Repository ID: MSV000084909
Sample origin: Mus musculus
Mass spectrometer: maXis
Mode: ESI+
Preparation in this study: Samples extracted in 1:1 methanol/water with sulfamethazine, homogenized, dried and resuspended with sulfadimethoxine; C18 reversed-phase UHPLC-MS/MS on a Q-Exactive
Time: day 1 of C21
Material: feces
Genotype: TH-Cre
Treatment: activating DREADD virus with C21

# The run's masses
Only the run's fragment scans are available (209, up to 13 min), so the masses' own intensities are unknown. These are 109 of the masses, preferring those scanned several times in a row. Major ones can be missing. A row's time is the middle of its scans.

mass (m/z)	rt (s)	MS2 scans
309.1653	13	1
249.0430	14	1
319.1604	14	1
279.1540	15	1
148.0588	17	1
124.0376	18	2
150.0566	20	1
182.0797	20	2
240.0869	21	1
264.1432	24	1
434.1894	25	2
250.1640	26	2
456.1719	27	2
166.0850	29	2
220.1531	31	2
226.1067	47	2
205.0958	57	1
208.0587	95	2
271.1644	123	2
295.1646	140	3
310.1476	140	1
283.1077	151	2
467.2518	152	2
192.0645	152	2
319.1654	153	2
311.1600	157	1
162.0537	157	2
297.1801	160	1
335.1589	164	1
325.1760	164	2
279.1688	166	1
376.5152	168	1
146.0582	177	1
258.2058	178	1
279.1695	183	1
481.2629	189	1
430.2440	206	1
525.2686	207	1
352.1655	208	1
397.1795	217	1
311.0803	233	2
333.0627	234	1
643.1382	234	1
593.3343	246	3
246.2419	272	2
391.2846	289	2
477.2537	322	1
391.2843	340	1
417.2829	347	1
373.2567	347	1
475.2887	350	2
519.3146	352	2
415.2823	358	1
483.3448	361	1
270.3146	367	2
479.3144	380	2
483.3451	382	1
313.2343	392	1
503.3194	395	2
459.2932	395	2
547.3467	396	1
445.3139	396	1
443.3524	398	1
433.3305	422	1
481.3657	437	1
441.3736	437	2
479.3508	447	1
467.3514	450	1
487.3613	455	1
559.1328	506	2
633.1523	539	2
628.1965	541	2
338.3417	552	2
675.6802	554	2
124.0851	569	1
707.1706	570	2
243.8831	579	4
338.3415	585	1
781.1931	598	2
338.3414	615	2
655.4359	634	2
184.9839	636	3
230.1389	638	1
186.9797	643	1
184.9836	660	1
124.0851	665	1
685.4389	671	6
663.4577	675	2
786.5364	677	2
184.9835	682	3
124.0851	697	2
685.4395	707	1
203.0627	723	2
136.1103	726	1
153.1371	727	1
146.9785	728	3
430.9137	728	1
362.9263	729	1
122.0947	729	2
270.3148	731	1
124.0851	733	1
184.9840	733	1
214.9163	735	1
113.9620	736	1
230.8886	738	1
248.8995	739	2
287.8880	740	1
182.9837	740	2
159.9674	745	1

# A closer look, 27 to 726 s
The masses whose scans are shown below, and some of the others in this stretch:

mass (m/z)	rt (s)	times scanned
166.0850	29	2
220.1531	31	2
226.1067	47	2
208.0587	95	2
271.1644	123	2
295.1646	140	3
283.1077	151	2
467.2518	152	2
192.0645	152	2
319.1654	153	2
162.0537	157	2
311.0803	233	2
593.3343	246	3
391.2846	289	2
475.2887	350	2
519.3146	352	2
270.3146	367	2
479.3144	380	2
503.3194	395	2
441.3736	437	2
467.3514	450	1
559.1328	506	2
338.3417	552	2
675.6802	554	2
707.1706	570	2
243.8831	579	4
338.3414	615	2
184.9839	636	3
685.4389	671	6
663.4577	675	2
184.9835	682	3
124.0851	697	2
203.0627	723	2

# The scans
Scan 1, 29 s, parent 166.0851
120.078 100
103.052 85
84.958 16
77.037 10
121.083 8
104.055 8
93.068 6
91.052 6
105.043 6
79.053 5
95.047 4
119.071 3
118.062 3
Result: Level 2: Phenylalanine | C9H11NO2 | [M+H]+ | NC(Cc1ccccc1)C(=O)O. (Organic acids and derivatives / Carboxylic acids and derivatives).
Fragment ions: m/z 79.053 C6H7+ (piece *c1ccccc1) | m/z 93.068 C7H9+ (piece *Cc1ccccc1) | m/z 95.047 C6H7O+ (loss of C3H5NO) | m/z 103.052 C8H7+ (loss of CH5NO2) | m/z 120.078 C8H10N+ phenylalanine immonium

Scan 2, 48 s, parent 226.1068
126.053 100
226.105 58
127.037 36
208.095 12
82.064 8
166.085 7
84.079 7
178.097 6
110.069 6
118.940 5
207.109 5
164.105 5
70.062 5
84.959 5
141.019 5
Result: Likely formula C11H15NO4 ([M+H]+, ion C11H16NO4+).
Candidates for C11H15NO4 [M+H]+, with the chance of each: 5-(3-hydroxy-2-methyl-4-oxo-1-pyridinyl)pentanoic acid, Cc1c(O)c(=O)ccn1CCCCC(=O)O: 22% | none of these: 78%
Fragment ions: m/z 82.064 C5H8N+ | m/z 126.053 C6H8NO2+ | m/z 127.037 C6H7O3+ (loss of C5H9NO) | m/z 164.105 C10H14NO+ (loss of CH2O3) | m/z 166.085 C9H12NO2+ (loss of C2H4O2) | m/z 208.095 C11H14NO3+ (loss of H2O) | m/z 226.105 precursor

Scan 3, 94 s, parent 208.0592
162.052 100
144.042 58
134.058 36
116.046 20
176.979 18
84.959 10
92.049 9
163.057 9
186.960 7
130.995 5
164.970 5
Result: Likely formula C10H9NO4 ([M+H]+, ion C10H10NO4+). Class: Indoles and derivatives.
Candidates for C10H9NO4 [M+H]+, with the chance of each: 2-(7-hydroxy-2-oxo-1,3-dihydroindol-3-yl)acetic acid, O=C(O)CC1C(=O)Nc2c(O)cccc21: 14% | 2-(6-hydroxy-2-oxo-1,3-dihydroindol-3-yl)acetic acid, O=C(O)CC1C(=O)Nc2cc(O)ccc21: 5% | 2-(5-hydroxy-2-oxo-1,3-dihydroindol-3-yl)acetic acid, O=C(O)CC1C(=O)Nc2ccc(O)cc21 (in silico): 3% | none of these: 78%
Fragment ions: m/z 92.049 C6H6N+ | m/z 134.058 C8H8NO+ (loss of C2H2O3) | m/z 144.042 C9H6NO+ (loss of CH2O2 + H2O) | m/z 162.052 C9H8NO2+ (loss of CH2O2)

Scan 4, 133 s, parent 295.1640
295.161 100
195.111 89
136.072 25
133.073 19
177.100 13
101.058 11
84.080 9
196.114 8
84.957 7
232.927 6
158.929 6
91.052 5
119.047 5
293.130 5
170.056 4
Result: Ion formula C15H23N2O4+; adduct and structure open.
Fragment ions: m/z 84.080 C5H10N+ | m/z 101.058 C5H9O2+ | m/z 119.047 C8H7O+ | m/z 177.100 C10H13N2O+ | m/z 195.111 C10H15N2O2+ | m/z 295.161 precursor

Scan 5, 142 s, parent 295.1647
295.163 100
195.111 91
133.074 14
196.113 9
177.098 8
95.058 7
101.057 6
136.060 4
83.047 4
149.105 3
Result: Ion formula C15H23N2O4+; adduct and structure open.
Fragment ions: m/z 95.058 C5H7N2+ | m/z 133.074 C8H9N2+ | m/z 195.111 C10H15N2O2+ | m/z 295.163 precursor

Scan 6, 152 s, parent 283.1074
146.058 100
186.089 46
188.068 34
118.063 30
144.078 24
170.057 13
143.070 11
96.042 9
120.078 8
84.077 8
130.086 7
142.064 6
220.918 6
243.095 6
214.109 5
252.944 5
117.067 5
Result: Ion formula C16H15N2O3+; adduct and structure open.
Candidates for C16H15N2O3 [M]+, with the chance of each: O=C(O)C(Cc1c[nH]c2ccccc12)[n+]1cccc(O)c1 (in silico): 23% | none of these: 77%
Fragment ions: m/z 118.063 C8H8N+ | m/z 142.064 C10H8N+ | m/z 144.078 C10H10N+ | m/z 146.058 C9H8NO+ | m/z 170.057 C11H8NO+ | m/z 186.089 C12H12NO+ (loss of C4H3NO2) | m/z 188.068 C11H10NO2+ (loss of C5H5NO)

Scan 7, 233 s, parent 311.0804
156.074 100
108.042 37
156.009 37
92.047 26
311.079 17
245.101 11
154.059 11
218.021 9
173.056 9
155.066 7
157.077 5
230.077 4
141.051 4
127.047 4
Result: Neutral formula C12H14N4O4S ([M+H]+); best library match Sulfadimethoxine, SMILES COc1cc(NS(=O)(=O)c2ccc(N)cc2)nc(OC)n1. The spectrum does not separate it from Sulfadoxine (COc1ncnc(NS(=O)(=O)c2ccc(N)cc2)c1OC). Compound class: Benzene and substituted derivatives.
Fragment ions: m/z 92.047 C6H6N+ | m/z 108.042 C6H6NO+ | m/z 154.059 C6H8N3O2+ | m/z 156.009 C6H6NO2S+ | m/z 156.074 C6H10N3O2+ | m/z 218.021 C6H8N3O4S+ (loss of C6H7N) | m/z 245.101 C12H13N4O2+ (loss of H2O2S) | m/z 311.079 precursor

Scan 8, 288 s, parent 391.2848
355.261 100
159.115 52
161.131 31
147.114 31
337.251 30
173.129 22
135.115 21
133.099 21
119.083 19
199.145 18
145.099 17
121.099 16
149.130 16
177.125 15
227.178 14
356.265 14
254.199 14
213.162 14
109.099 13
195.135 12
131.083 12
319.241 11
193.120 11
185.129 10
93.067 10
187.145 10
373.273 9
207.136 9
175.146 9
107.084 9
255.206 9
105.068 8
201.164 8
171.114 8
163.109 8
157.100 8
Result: Likely formula C24H38O4 ([M+H]+, ion C24H39O4+). Class: Steroids and steroid derivatives.
Candidates, with the chance of each: CC(CCC(=O)O)C1CCC2C3CC(=O)C4CC(O)CCC4(C)C3CCC12C as [M+H]+: 16% | 3beta,7beta-Dihydroxychol-5-en-24-oic Acid, CC(CCC(=O)O)C1CCC2C3C(O)C=C4CC(O)CCC4(C)C3CCC12C as [M+H]+: 6% | Muricholic acid, CC(CCC(=O)O)C1CCC2C3C(O)C(O)C4CC(O)CCC4(C)C3CCC12C as [M+H-H2O]+: 4% | 12alpha-hydroxy-3-oxo-5beta-cholan-24-oate, CC(CCC(=O)O)C1CCC2C3CCC4CC(=O)CCC4(C)C3CC(O)C12C as [M+H]+: 4% | none of these: 70%
Fragment ions: m/z 105.068 C8H9+ | m/z 107.084 C8H11+ | m/z 109.099 C8H13+ | m/z 119.083 C9H11+ | m/z 121.099 C9H13+ | m/z 133.099 C10H13+ | m/z 135.115 C10H15+ | m/z 145.099 C11H13+ | m/z 147.114 C11H15+ | m/z 149.130 C11H17+ | m/z 157.100 C12H13+ | m/z 159.115 C12H15+ | m/z 161.131 C12H17+ | m/z 163.109 C11H15O+ | m/z 171.114 C13H15+ | m/z 173.129 C13H17+ | m/z 175.146 C13H19+ | m/z 177.125 C12H17O+ | m/z 185.129 C14H17+ | m/z 187.145 C14H19+ | m/z 193.120 C12H17O2+ | m/z 195.135 C12H19O2+ | m/z 199.145 C15H19+ | m/z 207.136 C13H19O2+ | m/z 213.162 C16H21+ | m/z 227.178 C17H23+ | m/z 254.199 C19H26+• | m/z 255.206 C19H27+ | m/z 337.251 C24H33O+ (loss of 3 H2O) | m/z 355.261 C24H35O2+ (loss of 2 H2O)

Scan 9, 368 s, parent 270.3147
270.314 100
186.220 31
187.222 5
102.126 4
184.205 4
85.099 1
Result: Ion formula C18H40N+; adduct and structure open. Class: Organonitrogen compounds.
Fragment ions: m/z 102.126 C6H16N+ | m/z 184.205 C12H26N+ (loss of C6H14) | m/z 186.220 C12H28N+ (loss of C6H12) | m/z 270.314 precursor

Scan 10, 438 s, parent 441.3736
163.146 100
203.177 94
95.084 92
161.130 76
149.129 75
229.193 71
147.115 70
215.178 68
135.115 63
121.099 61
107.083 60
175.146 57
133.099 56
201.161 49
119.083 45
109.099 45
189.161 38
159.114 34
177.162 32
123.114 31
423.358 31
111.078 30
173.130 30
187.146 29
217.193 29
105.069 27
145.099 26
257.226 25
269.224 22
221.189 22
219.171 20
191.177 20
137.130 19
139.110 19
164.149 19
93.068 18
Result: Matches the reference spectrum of Soyaspongenol C. Formula C30H48O2, ion [M+H]+, structure CC1(C)C=CC2(C)CCC3(C)C(=CCC4C5(C)CCC(O)C(C)(CO)C5CCC43C)C2C1. Belongs to Lipids and lipid-like molecules > Prenol lipids.
Fragment ions: m/z 93.068 C7H9+ | m/z 95.084 C7H11+ | m/z 105.069 C8H9+ | m/z 107.083 C8H11+ | m/z 109.099 C8H13+ | m/z 119.083 C9H11+ | m/z 121.099 C9H13+ | m/z 133.099 C10H13+ | m/z 135.115 C10H15+ | m/z 137.130 C10H17+ | m/z 145.099 C11H13+ | m/z 147.115 C11H15+ | m/z 161.130 C12H17+ | m/z 163.146 C12H19+ | m/z 173.130 C13H17+ | m/z 175.146 C13H19+ | m/z 177.162 C13H21+ | m/z 187.146 C14H19+ | m/z 189.161 C14H21+ | m/z 191.177 C14H23+ | m/z 201.161 C15H21+ | m/z 203.177 C15H23+ | m/z 215.178 C16H23+ | m/z 217.193 C16H25+ | m/z 219.171 C15H23O+ | m/z 221.189 C15H25O+ | m/z 229.193 C17H25+ | m/z 269.224 C20H29+ | m/z 423.358 C30H47O+ (loss of H2O)

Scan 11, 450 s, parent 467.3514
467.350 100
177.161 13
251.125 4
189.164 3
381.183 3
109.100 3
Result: Best ion formula, uncertain: C31H47O3+.
Candidates, with the chance of each: CC(=O)C1(C)C=C2C3=CC(=O)C4C5(C)CCC(O)C(C)(C)C5CCC4(C)C3(C)CCC2(C)CC1 as [M+H]+: 36% | CC12CC(CC1=O)C1(C)CCC3(C)C(=CC(=O)C4C5(C)CCC(O)C(C)(C)C5CCC43C)C1C2 as [M+H]+: 13% | CC1=CCC2C(C)(C)CCCC2(C)C1CC(O)C(C)CCCC1(C)C=Cc2cc(O)ccc2O1 as [M+H]+: 9% | Methyl glycyrrhetinate, COC(=O)C1(C)CCC2(C)CCC3(C)C(=CC(=O)C4C5(C)CCC(O)C(C)(C)C5CCC43C)C2C1 as [M+H-H2O]+: 5% | none of these: 37%
Fragment ions: m/z 109.100 C8H13+ | m/z 177.161 C13H21+ | m/z 467.350 precursor

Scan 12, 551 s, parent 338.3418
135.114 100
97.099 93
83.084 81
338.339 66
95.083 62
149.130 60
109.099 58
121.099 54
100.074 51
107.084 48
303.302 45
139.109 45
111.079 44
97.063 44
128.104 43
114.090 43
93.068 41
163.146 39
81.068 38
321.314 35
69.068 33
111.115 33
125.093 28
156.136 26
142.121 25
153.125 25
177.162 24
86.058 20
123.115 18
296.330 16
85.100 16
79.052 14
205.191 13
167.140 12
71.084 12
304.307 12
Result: Ion formula C22H44NO+; adduct and structure open. Class: Fatty Acyls.
Fragment ions: m/z 69.068 C5H9+ | m/z 71.084 C5H11+ | m/z 79.052 C6H7+ | m/z 83.084 C6H11+ | m/z 85.100 C6H13+ | m/z 86.058 C4H8NO+ | m/z 93.068 C7H9+ | m/z 97.063 C6H9O+ | m/z 97.099 C7H13+ | m/z 100.074 C5H10NO+ | m/z 107.084 C8H11+ | m/z 109.099 C8H13+ | m/z 111.079 C7H11O+ | m/z 111.115 C8H15+ | m/z 114.090 C6H12NO+ | m/z 121.099 C9H13+ | m/z 123.115 C9H15+ | m/z 135.114 C10H15+ | m/z 142.121 C8H16NO+ | m/z 149.130 C11H17+ | m/z 153.125 C10H17O+ | m/z 156.136 C9H18NO+ | m/z 163.146 C12H19+ | m/z 177.162 C13H21+ | m/z 303.302 C22H39+ (loss of H2O + NH3) | m/z 321.314 C22H41O+ (loss of NH3) | m/z 338.339 precursor

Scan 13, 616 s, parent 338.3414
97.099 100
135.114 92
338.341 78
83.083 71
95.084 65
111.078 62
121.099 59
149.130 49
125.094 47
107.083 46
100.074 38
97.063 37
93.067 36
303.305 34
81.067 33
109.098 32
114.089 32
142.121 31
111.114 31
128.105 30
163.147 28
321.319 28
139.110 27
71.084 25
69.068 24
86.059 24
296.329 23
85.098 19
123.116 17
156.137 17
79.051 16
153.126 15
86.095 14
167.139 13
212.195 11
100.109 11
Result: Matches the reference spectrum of FA 22:1 amide: C22H43NO, ion [M+H]+. Compound class: fatty acid amide.
Fragment ions: m/z 69.068 C5H9+ | m/z 71.084 C5H11+ | m/z 83.083 C6H11+ | m/z 86.059 C4H8NO+ | m/z 95.084 C7H11+ | m/z 97.063 C6H9O+ | m/z 97.099 C7H13+ | m/z 100.074 C5H10NO+ | m/z 107.083 C8H11+ | m/z 111.078 C7H11O+ | m/z 111.114 C8H15+ | m/z 114.089 C6H12NO+ | m/z 121.099 C9H13+ | m/z 123.116 C9H15+ | m/z 125.094 C8H13O+ | m/z 128.105 C7H14NO+ | m/z 135.114 C10H15+ | m/z 139.110 C9H15O+ | m/z 142.121 C8H16NO+ | m/z 149.130 C11H17+ | m/z 153.126 C10H17O+ | m/z 156.137 C9H18NO+ | m/z 163.147 C12H19+ | m/z 338.341 precursor

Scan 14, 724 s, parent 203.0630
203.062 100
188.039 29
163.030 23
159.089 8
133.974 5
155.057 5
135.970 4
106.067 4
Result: Likely formula C11H10N2S ([M+H]+, ion C11H11N2S+).
Fragment ions: m/z 155.057 C10H7N2+ (loss of CH4S) | m/z 159.089 C10H11N2+ (loss of CS) | m/z 163.030 C8H7N2S+ (loss of C3H4) | m/z 188.039 C10H8N2S+• | m/z 203.062 precursor

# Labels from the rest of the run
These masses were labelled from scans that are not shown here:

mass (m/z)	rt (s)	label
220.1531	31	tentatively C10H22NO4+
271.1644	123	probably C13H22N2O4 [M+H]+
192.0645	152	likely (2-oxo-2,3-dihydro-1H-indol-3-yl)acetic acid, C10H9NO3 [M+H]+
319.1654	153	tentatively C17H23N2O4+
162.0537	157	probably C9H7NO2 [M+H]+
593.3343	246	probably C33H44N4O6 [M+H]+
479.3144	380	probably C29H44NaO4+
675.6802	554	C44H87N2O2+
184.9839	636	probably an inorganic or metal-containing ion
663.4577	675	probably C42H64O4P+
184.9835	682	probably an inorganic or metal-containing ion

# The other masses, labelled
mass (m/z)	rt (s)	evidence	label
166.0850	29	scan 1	putatively Phenylalanine, C9H11NO2 [M+H]+
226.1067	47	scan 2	probably C11H15NO4 [M+H]+
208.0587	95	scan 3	probably C10H9NO4 [M+H]+
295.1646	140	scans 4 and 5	C15H23N2O4+
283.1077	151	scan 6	C16H15N2O3+
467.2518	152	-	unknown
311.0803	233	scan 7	putatively Sulfadimethoxine or an isomer, C12H14N4O4S [M+H]+, often an added standard
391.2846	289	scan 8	probably C24H38O4 [M+H]+
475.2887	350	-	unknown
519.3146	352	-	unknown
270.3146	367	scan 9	C18H40N+
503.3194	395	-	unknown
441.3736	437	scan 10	putatively Soyaspongenol C, C30H48O2 [M+H]+
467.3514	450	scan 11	tentatively C31H47O3+
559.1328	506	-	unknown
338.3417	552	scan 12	C22H44NO+
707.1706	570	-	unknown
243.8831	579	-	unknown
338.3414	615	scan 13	putatively FA 22:1 amide, C22H43NO [M+H]+, usually a lab contaminant
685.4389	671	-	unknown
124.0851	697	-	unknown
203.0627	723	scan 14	probably C11H10N2S [M+H]+